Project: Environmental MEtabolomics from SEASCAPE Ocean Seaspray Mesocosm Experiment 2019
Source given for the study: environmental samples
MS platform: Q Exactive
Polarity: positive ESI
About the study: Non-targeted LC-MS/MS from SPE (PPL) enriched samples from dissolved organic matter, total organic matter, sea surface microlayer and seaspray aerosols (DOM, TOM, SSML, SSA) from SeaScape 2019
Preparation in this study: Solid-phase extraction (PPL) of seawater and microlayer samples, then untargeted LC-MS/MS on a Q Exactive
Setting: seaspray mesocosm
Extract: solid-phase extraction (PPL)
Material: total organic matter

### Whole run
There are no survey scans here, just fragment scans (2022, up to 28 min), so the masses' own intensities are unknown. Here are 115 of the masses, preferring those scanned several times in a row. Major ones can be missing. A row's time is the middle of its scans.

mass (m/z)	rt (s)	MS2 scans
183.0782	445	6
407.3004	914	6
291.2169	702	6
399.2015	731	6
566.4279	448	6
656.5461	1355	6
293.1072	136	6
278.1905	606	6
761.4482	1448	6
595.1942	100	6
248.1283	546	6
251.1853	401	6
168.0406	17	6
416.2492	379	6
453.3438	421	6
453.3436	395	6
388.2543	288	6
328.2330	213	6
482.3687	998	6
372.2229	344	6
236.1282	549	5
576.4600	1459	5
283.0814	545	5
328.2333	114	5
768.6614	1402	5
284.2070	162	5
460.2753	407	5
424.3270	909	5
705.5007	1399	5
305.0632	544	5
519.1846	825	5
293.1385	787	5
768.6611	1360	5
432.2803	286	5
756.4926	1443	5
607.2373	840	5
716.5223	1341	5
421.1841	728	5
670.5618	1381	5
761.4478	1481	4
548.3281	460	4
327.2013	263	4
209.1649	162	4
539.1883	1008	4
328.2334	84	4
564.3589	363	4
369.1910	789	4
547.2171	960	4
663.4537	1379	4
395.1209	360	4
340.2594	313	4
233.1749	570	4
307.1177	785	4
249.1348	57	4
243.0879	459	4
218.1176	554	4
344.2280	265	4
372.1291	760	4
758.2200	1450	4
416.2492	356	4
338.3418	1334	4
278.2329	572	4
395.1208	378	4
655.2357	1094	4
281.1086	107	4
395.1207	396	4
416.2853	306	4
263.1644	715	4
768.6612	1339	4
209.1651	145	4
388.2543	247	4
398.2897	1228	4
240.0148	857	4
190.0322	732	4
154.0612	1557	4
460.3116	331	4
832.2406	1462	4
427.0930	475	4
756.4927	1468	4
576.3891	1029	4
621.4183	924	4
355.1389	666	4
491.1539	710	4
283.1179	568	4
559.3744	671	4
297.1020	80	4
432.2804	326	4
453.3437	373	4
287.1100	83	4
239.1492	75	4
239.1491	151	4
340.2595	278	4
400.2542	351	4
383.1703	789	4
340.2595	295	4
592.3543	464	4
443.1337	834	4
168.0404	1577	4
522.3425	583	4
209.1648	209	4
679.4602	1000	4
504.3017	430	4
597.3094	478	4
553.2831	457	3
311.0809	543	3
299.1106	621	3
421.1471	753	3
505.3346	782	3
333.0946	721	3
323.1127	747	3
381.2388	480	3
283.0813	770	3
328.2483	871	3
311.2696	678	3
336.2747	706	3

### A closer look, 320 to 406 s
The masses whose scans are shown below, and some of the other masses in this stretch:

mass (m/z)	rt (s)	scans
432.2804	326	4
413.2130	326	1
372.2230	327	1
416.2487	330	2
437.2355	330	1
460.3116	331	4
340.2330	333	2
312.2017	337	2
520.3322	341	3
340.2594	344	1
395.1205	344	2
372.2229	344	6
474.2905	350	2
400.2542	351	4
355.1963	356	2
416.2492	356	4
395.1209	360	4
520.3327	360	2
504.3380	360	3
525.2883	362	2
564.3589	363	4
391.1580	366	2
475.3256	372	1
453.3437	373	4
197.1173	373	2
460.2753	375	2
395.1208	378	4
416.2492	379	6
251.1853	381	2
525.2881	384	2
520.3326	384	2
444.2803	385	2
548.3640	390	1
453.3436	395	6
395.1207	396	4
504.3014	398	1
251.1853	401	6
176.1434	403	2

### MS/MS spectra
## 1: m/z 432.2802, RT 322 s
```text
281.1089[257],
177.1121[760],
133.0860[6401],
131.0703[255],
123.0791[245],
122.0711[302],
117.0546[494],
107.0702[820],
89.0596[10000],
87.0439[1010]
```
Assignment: [M+NH4]+ of C18H38O10, probably Nonaethylene glycol, OCCOCCOCCOCCOCCOCCOCCOCCOCCO. (p = 0.86). Class: Organooxygen compounds.
Structure candidates for C18H38O10 [M+NH4]+, most likely first: 0.86 Nonaethylene glycol, OCCOCCOCCOCCOCCOCCOCCOCCOCCO; 0.14 none of these
Peaks: m/z 87.0439 C4H7O2+; m/z 89.0596 C4H9O2+; m/z 107.0702 C4H11O3+; m/z 117.0546 C5H9O3+; m/z 133.0860 C6H13O3+; m/z 177.1121 C8H17O4+

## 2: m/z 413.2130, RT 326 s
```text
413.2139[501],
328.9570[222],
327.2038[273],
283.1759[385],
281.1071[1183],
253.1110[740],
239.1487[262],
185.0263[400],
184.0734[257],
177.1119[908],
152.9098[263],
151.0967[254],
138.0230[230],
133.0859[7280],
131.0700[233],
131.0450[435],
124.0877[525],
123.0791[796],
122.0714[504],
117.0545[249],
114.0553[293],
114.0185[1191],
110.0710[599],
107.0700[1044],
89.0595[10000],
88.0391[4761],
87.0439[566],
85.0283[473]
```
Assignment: Best ion formula, uncertain: C16H33N2O10+. (p = 0.54).
Structure candidates for C16H32N2O10 [M+H]+, most likely first: 0.16 NC(=O)NC(=O)OCCOCCOCCOCCOCCOCCOCCO (in silico); 0.84 none of these
Peaks: m/z 85.0283 C4H5O2+; m/z 87.0439 C4H7O2+; m/z 88.0391 C3H6NO2+; m/z 89.0595 C4H9O2+; m/z 107.0700 C4H11O3+; m/z 114.0185 C4H4NO3+; m/z 131.0450 C4H7N2O3+; m/z 133.0859 C6H13O3+; m/z 177.1119 C8H17O4+; m/z 413.2139 C16H33N2O10+ (precursor)

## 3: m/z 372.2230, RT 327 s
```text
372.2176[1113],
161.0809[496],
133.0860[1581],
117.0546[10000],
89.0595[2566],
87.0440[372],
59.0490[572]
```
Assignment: [M+NH4]+ of C15H30O9, probably COC(=O)COCCOCCOCCOCCOCCOCCO. (p = 0.73). Class: Carboxylic acids and derivatives.
Structure candidates for C15H30O9 [M+NH4]+, most likely first: 0.73 COC(=O)COCCOCCOCCOCCOCCOCCO; 0.05 O=C(O)CCOCCOCCOCCOCCOCCOCCO; 0.22 none of these
Peaks: m/z 59.0490 C3H7O+; m/z 89.0595 C4H9O2+; m/z 117.0546 C5H9O3+; m/z 133.0860 C6H13O3+; m/z 161.0809 C7H13O4+

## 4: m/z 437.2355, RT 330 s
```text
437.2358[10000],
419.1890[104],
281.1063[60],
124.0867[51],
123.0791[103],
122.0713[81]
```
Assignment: Appears at about the same time as scan 1, and together they fit one molecule, C18H38O10, as [M+NH4]+ there and [M+Na]+ here. The ion is then C18H38NaO10+.

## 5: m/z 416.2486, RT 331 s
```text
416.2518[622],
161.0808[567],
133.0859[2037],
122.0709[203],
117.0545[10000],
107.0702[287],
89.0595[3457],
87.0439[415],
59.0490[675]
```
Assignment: [M+NH4]+ of C17H34O10, probably COC(=O)COCCOCCOCCOCCOCCOCCOCCO. (p = 0.70). Class: Carboxylic acids and derivatives.
Structure candidates for C17H34O10 [M+NH4]+, most likely first: 0.70 COC(=O)COCCOCCOCCOCCOCCOCCOCCO; 0.04 O=C(O)CCOCCOCCOCCOCCOCCOCCOCCO; 0.26 none of these
Peaks: m/z 59.0490 C3H7O+; m/z 87.0439 C4H7O2+; m/z 89.0595 C4H9O2+; m/z 117.0545 C5H9O3+; m/z 133.0859 C6H13O3+; m/z 161.0808 C7H13O4+; m/z 416.2518 C17H38NO10+ (precursor)

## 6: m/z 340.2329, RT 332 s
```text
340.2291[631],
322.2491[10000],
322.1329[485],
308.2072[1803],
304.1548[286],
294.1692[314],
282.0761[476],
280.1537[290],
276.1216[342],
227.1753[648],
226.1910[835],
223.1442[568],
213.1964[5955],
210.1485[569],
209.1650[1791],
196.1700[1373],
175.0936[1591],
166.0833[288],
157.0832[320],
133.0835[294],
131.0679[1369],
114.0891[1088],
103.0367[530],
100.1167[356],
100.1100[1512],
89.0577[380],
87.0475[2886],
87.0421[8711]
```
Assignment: Best ion formula, uncertain: C15H34NO7+. This spectrum alone may not be enough to confirm it. Some main peaks are unassigned, so the spectrum may be mixed.

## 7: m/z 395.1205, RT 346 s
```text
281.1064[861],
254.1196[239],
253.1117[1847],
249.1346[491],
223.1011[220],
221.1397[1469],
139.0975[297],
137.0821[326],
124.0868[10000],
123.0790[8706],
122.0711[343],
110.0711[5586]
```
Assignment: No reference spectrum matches. Ranked ion formulas (unconfirmed): C17H23N4O3S2+, score 0.49. By mass alone: 124.0868 C6H10N3+, 110.0711 C5H8N3+. Commonly read as 110.0711 (histidine immonium), though other structures fit.

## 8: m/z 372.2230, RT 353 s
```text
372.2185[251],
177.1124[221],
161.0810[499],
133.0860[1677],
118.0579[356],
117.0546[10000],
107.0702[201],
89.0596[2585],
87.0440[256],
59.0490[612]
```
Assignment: [M+NH4]+ of C15H30O9, probably COC(=O)COCCOCCOCCOCCOCCOCCO. (p = 0.73). Class: Carboxylic acids and derivatives.
Structure candidates for C15H30O9 [M+NH4]+, most likely first: 0.73 COC(=O)COCCOCCOCCOCCOCCOCCO; 0.05 O=C(O)CCOCCOCCOCCOCCOCCOCCO; 0.22 none of these
Peaks: m/z 59.0490 C3H7O+; m/z 89.0596 C4H9O2+; m/z 117.0546 C5H9O3+; m/z 133.0860 C6H13O3+; m/z 161.0810 C7H13O4+; m/z 372.2185 C15H34NO9+ (precursor)

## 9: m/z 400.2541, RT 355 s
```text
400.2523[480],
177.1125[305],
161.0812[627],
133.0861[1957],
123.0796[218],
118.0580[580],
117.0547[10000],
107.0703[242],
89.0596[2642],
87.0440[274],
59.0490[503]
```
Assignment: Ion C17H38NO9+, likely [M+NH4]+ of C17H34O9; structure open. (p = 0.87). Class: Carboxylic acids and derivatives.
Structure candidates for C17H34O9 [M+NH4]+, most likely first: 0.50 CCOCCOCCOCCOCCOCCOCCOCC(=O)OC; 0.14 CCOC(=O)CCOCCOCCOCCOCCOCCOCCO; 0.36 none of these
Peaks: m/z 59.0490 C3H7O+; m/z 89.0596 C4H9O2+; m/z 117.0547 C5H9O3+; m/z 133.0861 C6H13O3+; m/z 161.0812 C7H13O4+; m/z 400.2523 C17H38NO9+ (precursor)

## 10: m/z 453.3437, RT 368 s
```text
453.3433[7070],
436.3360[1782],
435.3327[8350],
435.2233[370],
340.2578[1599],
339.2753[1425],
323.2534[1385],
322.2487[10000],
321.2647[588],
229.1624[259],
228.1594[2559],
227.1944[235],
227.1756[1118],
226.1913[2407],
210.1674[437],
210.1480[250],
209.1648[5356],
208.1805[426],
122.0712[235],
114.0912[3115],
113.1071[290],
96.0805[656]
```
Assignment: Composition C24H45N4O4+; not identified further. (p = 0.98). Class: Lactams.
Peaks: m/z 96.0805 C6H10N+; m/z 114.0912 C6H12NO+; m/z 208.1805 C12H22N3+; m/z 209.1648 C12H21N2O+; m/z 226.1913 C12H24N3O+; m/z 227.1756 C12H23N2O2+; m/z 228.1594 C12H22NO3+; m/z 321.2647 C18H33N4O+; m/z 322.2487 C18H32N3O2+; m/z 339.2753 C18H35N4O2+; m/z 435.3327 C24H43N4O3+; m/z 453.3433 C24H45N4O4+ (precursor)

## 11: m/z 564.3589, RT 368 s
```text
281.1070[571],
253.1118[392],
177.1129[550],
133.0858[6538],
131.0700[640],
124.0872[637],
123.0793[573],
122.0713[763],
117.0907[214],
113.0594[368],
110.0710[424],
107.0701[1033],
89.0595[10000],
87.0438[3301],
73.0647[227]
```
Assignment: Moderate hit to dodecaethylene glycol, OCCOCCOCCOCCOCCOCCOCCOCCOCCOCCOCCOCCO; C24H50O13 as [M+NH4]+. The formula is firmer than the structure. Belongs to Organic oxygen compounds > Organooxygen compounds.
Peaks: m/z 73.0647 C4H9O+; m/z 87.0438 C4H7O2+; m/z 89.0595 C4H9O2+; m/z 117.0907 C6H13O2+; m/z 131.0700 C6H11O3+; m/z 133.0858 C6H13O3+; m/z 177.1129 C8H17O4+

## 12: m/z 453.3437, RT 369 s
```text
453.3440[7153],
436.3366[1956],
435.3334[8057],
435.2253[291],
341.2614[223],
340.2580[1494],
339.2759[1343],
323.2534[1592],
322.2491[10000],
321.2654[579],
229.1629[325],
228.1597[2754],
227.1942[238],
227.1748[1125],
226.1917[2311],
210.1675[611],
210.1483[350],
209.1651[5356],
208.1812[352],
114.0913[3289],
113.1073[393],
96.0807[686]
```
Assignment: Composition C24H45N4O4+; not identified further. (p = 0.98).
Peaks: m/z 96.0807 C6H10N+; m/z 114.0913 C6H12NO+; m/z 209.1651 C12H21N2O+; m/z 226.1917 C12H24N3O+; m/z 227.1748 C12H23N2O2+; m/z 228.1597 C12H22NO3+; m/z 321.2654 C18H33N4O+; m/z 322.2491 C18H32N3O2+; m/z 339.2759 C18H35N4O2+; m/z 435.3334 C24H43N4O3+; m/z 453.3440 C24H45N4O4+ (precursor)

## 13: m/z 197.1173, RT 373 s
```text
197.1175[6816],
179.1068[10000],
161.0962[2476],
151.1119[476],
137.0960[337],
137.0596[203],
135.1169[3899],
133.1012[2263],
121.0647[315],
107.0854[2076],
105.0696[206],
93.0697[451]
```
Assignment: Loliolide, C11H16O3, [M+H]+, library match (level 2). SMILES CC1(C)CC(O)CC2(C)OC(=O)C=C12.
Peaks: m/z 93.0697 C7H9+; m/z 105.0696 C8H9+; m/z 107.0854 C8H11+; m/z 121.0647 C8H9O+; m/z 133.1012 C10H13+; m/z 135.1169 C10H15+; m/z 137.0596 C8H9O2+; m/z 137.0960 C9H13O+; m/z 151.1119 C10H15O+; m/z 161.0962 C11H13O+; m/z 179.1068 C11H15O2+; m/z 197.1175 C11H17O3+ (precursor)

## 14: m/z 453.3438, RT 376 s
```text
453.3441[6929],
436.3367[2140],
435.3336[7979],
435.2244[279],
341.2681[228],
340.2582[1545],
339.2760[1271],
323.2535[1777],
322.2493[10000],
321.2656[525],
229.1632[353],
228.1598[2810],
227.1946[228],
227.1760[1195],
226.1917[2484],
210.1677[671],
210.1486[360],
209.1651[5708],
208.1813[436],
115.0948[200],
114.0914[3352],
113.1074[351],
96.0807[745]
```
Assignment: Composition C24H45N4O4+; not identified further. (p = 0.98).
Peaks: m/z 96.0807 C6H10N+; m/z 114.0914 C6H12NO+; m/z 208.1813 C12H22N3+; m/z 209.1651 C12H21N2O+; m/z 226.1917 C12H24N3O+; m/z 227.1760 C12H23N2O2+; m/z 228.1598 C12H22NO3+; m/z 321.2656 C18H33N4O+; m/z 322.2493 C18H32N3O2+; m/z 339.2760 C18H35N4O2+; m/z 340.2582 C18H34N3O3+; m/z 435.3336 C24H43N4O3+; m/z 453.3441 C24H45N4O4+ (precursor)

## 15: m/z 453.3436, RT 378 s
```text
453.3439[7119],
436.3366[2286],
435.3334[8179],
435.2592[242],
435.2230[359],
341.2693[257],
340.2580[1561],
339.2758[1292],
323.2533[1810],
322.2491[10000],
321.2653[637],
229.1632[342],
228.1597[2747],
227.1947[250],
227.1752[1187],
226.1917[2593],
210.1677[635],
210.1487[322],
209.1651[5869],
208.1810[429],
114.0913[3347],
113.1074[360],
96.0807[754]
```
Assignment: Composition C24H45N4O4+; not identified further. (p = 0.98).
Peaks: m/z 96.0807 C6H10N+; m/z 114.0913 C6H12NO+; m/z 208.1810 C12H22N3+; m/z 209.1651 C12H21N2O+; m/z 226.1917 C12H24N3O+; m/z 227.1752 C12H23N2O2+; m/z 228.1597 C12H22NO3+; m/z 321.2653 C18H33N4O+; m/z 322.2491 C18H32N3O2+; m/z 339.2758 C18H35N4O2+; m/z 435.3334 C24H43N4O3+; m/z 453.3439 C24H45N4O4+ (precursor)

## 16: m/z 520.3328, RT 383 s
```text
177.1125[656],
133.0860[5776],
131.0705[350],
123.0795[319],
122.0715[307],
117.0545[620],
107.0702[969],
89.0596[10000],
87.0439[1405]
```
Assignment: [M+NH4]+ of undecaethylene glycol (C22H46O12); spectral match. OCCOCCOCCOCCOCCOCCOCCOCCOCCOCCOCCO. Compound class: Organooxygen compounds.
Peaks: m/z 87.0439 C4H7O2+; m/z 89.0596 C4H9O2+; m/z 131.0705 C6H11O3+; m/z 133.0860 C6H13O3+; m/z 177.1125 C8H17O4+

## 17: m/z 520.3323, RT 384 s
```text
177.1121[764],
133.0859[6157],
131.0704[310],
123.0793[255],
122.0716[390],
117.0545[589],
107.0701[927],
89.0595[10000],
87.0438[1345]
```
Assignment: Tentative: undecaethylene glycol (C22H46O12, [M+NH4]+), OCCOCCOCCOCCOCCOCCOCCOCCOCCOCCOCCO, or a close isomer. Belongs to Organic oxygen compounds > Organooxygen compounds.
Peaks: m/z 87.0438 C4H7O2+; m/z 89.0595 C4H9O2+; m/z 131.0704 C6H11O3+; m/z 133.0859 C6H13O3+; m/z 177.1121 C8H17O4+

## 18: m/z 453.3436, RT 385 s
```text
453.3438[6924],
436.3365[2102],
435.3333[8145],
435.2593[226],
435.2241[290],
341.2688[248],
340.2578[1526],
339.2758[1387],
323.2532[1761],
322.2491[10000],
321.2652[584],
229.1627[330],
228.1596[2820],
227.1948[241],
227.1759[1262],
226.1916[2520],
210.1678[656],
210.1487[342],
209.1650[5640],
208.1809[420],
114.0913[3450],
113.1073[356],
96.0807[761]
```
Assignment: Composition C24H45N4O4+; not identified further. (p = 0.98).
Peaks: m/z 96.0807 C6H10N+; m/z 114.0913 C6H12NO+; m/z 208.1809 C12H22N3+; m/z 209.1650 C12H21N2O+; m/z 226.1916 C12H24N3O+; m/z 227.1759 C12H23N2O2+; m/z 228.1596 C12H22NO3+; m/z 321.2652 C18H33N4O+; m/z 322.2491 C18H32N3O2+; m/z 339.2758 C18H35N4O2+; m/z 435.3333 C24H43N4O3+; m/z 453.3438 C24H45N4O4+ (precursor)

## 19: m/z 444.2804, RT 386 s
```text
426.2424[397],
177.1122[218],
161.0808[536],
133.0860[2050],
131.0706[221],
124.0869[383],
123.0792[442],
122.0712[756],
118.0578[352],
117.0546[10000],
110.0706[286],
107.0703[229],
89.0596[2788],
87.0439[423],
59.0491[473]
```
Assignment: Ion C19H42NO10+, likely [M+NH4]+ of C19H38O10; structure open. (p = 0.94).
Peaks: m/z 59.0491 C3H7O+; m/z 87.0439 C4H7O2+; m/z 89.0596 C4H9O2+; m/z 117.0546 C5H9O3+; m/z 133.0860 C6H13O3+; m/z 161.0808 C7H13O4+

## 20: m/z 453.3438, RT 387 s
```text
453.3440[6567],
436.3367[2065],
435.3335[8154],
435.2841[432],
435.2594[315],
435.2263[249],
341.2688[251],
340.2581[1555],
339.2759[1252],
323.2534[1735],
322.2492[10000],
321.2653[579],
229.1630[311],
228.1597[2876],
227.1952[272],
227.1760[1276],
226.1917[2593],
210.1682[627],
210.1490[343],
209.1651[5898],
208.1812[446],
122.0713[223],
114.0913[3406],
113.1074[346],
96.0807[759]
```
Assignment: Composition C24H45N4O4+; not identified further. (p = 0.98).
Peaks: m/z 96.0807 C6H10N+; m/z 114.0913 C6H12NO+; m/z 208.1812 C12H22N3+; m/z 209.1651 C12H21N2O+; m/z 226.1917 C12H24N3O+; m/z 227.1760 C12H23N2O2+; m/z 228.1597 C12H22NO3+; m/z 321.2653 C18H33N4O+; m/z 322.2492 C18H32N3O2+; m/z 339.2759 C18H35N4O2+; m/z 435.3335 C24H43N4O3+; m/z 453.3440 C24H45N4O4+ (precursor)

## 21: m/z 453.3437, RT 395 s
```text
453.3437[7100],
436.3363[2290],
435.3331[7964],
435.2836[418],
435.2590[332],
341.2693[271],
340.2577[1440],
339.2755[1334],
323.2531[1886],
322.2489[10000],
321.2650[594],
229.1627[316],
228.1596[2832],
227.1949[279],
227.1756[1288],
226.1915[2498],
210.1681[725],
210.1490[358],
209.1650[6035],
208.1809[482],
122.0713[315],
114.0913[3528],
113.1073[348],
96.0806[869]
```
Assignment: Composition C24H45N4O4+; not identified further. (p = 0.98).
Peaks: m/z 96.0806 C6H10N+; m/z 114.0913 C6H12NO+; m/z 208.1809 C12H22N3+; m/z 209.1650 C12H21N2O+; m/z 226.1915 C12H24N3O+; m/z 227.1756 C12H23N2O2+; m/z 228.1596 C12H22NO3+; m/z 321.2650 C18H33N4O+; m/z 322.2489 C18H32N3O2+; m/z 339.2755 C18H35N4O2+; m/z 435.3331 C24H43N4O3+; m/z 453.3437 C24H45N4O4+ (precursor)

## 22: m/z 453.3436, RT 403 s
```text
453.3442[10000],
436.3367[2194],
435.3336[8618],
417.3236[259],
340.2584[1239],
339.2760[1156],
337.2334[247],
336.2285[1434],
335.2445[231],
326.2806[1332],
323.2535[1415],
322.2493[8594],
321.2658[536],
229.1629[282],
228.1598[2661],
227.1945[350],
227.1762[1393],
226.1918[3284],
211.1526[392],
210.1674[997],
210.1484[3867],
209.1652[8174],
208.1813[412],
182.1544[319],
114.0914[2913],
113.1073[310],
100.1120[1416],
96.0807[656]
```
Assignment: Composition C24H45N4O4+; not identified further. (p = 0.98).
Peaks: m/z 96.0807 C6H10N+; m/z 100.1120 C6H14N+; m/z 114.0914 C6H12NO+; m/z 208.1813 C12H22N3+; m/z 209.1652 C12H21N2O+; m/z 210.1484 C12H20NO2+; m/z 226.1918 C12H24N3O+; m/z 227.1762 C12H23N2O2+; m/z 228.1598 C12H22NO3+; m/z 322.2493 C18H32N3O2+; m/z 326.2806 C18H36N3O2+; m/z 336.2285 C18H30N3O3+; m/z 339.2760 C18H35N4O2+; m/z 340.2584 C18H34N3O3+; m/z 435.3336 C24H43N4O3+; m/z 453.3442 C24H45N4O4+ (precursor)

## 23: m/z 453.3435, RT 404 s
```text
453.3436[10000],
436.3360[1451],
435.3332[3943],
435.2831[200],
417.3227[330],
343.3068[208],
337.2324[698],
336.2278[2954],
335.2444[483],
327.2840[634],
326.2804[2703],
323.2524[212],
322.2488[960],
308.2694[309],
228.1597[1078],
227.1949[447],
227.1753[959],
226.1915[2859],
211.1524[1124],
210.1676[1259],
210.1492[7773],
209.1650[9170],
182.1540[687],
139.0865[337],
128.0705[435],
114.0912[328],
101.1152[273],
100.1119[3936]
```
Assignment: Composition C24H45N4O4+; not identified further. (p = 1.00). Class: Lactams.
Peaks: m/z 100.1119 C6H14N+; m/z 128.0705 C6H10NO2+; m/z 182.1540 C11H20NO+; m/z 209.1650 C12H21N2O+; m/z 210.1492 C12H20NO2+; m/z 226.1915 C12H24N3O+; m/z 227.1753 C12H23N2O2+; m/z 228.1597 C12H22NO3+; m/z 322.2488 C18H32N3O2+; m/z 326.2804 C18H36N3O2+; m/z 335.2444 C18H31N4O2+; m/z 336.2278 C18H30N3O3+; m/z 435.3332 C24H43N4O3+; m/z 453.3436 C24H45N4O4+ (precursor)

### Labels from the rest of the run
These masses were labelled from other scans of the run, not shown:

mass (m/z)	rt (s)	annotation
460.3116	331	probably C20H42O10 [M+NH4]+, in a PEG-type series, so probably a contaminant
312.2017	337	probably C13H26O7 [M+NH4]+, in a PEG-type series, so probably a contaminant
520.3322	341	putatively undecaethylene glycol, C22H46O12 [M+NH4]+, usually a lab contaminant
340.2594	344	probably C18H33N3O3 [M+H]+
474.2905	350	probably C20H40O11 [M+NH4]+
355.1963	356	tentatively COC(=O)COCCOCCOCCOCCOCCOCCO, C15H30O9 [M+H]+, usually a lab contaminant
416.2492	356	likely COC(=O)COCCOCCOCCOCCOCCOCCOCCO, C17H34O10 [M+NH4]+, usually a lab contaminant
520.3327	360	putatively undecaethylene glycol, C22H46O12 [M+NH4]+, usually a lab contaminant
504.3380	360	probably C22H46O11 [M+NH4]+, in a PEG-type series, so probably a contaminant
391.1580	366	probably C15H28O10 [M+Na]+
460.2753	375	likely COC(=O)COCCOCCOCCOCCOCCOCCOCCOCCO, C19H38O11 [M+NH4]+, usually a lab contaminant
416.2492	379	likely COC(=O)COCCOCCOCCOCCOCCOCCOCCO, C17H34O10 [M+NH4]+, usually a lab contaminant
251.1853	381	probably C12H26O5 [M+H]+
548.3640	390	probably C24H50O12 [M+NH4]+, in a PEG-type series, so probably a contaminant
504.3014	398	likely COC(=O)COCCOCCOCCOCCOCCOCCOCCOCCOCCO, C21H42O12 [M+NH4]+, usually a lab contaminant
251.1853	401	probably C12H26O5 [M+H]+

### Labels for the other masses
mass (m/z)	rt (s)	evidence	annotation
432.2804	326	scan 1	likely Nonaethylene glycol, C18H38O10 [M+NH4]+, usually a lab contaminant
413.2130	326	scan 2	tentatively C16H33N2O10+
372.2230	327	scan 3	likely COC(=O)COCCOCCOCCOCCOCCOCCO, C15H30O9 [M+NH4]+, usually a lab contaminant
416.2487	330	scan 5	likely COC(=O)COCCOCCOCCOCCOCCOCCOCCO, C17H34O10 [M+NH4]+, usually a lab contaminant
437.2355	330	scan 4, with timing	probably [M+Na]+ of the molecule that gives 432.2804 (likely Nonaethylene glycol), usually a lab contaminant
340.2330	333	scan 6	tentatively C15H34NO7+ (the spectrum may be mixed)
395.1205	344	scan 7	unlabelled
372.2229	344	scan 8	likely COC(=O)COCCOCCOCCOCCOCCOCCO, C15H30O9 [M+NH4]+, usually a lab contaminant
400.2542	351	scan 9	probably C17H34O9 [M+NH4]+, in a PEG-type series, so probably a contaminant
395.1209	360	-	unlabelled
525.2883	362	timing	probably [M+Na]+ of the molecule that gives 520.3327 (putatively undecaethylene glycol), usually a lab contaminant
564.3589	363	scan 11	tentatively dodecaethylene glycol or an isomer, C24H50O13 [M+NH4]+, usually a lab contaminant
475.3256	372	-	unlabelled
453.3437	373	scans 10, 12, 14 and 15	C24H45N4O4+
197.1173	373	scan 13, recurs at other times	putatively Loliolide, C11H16O3 [M+H]+ (perhaps background, or a peak's tail)
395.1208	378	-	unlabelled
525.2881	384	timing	probably [M+Na]+ of the molecule that gives 520.3326 (putatively undecaethylene glycol), usually a lab contaminant
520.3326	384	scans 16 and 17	putatively undecaethylene glycol, C22H46O12 [M+NH4]+, usually a lab contaminant
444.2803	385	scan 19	probably C19H38O10 [M+NH4]+, in a PEG-type series, so probably a contaminant
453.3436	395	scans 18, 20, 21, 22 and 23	C24H45N4O4+
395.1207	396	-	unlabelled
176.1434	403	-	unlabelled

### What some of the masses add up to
- At 326 s, 2 masses probably come from one molecule, likely Nonaethylene glycol (C18H38O10), usually a lab contaminant: 432.2804 [M+NH4]+ and 437.2355 [M+Na]+.
- At 360 s, 2 masses probably come from one molecule, putatively undecaethylene glycol (C22H46O12), usually a lab contaminant: 520.3327 [M+NH4]+ and 525.2883 [M+Na]+.
- At 384 s, 2 masses probably come from one molecule, putatively undecaethylene glycol (C22H46O12), usually a lab contaminant: 520.3326 [M+NH4]+ and 525.2881 [M+Na]+.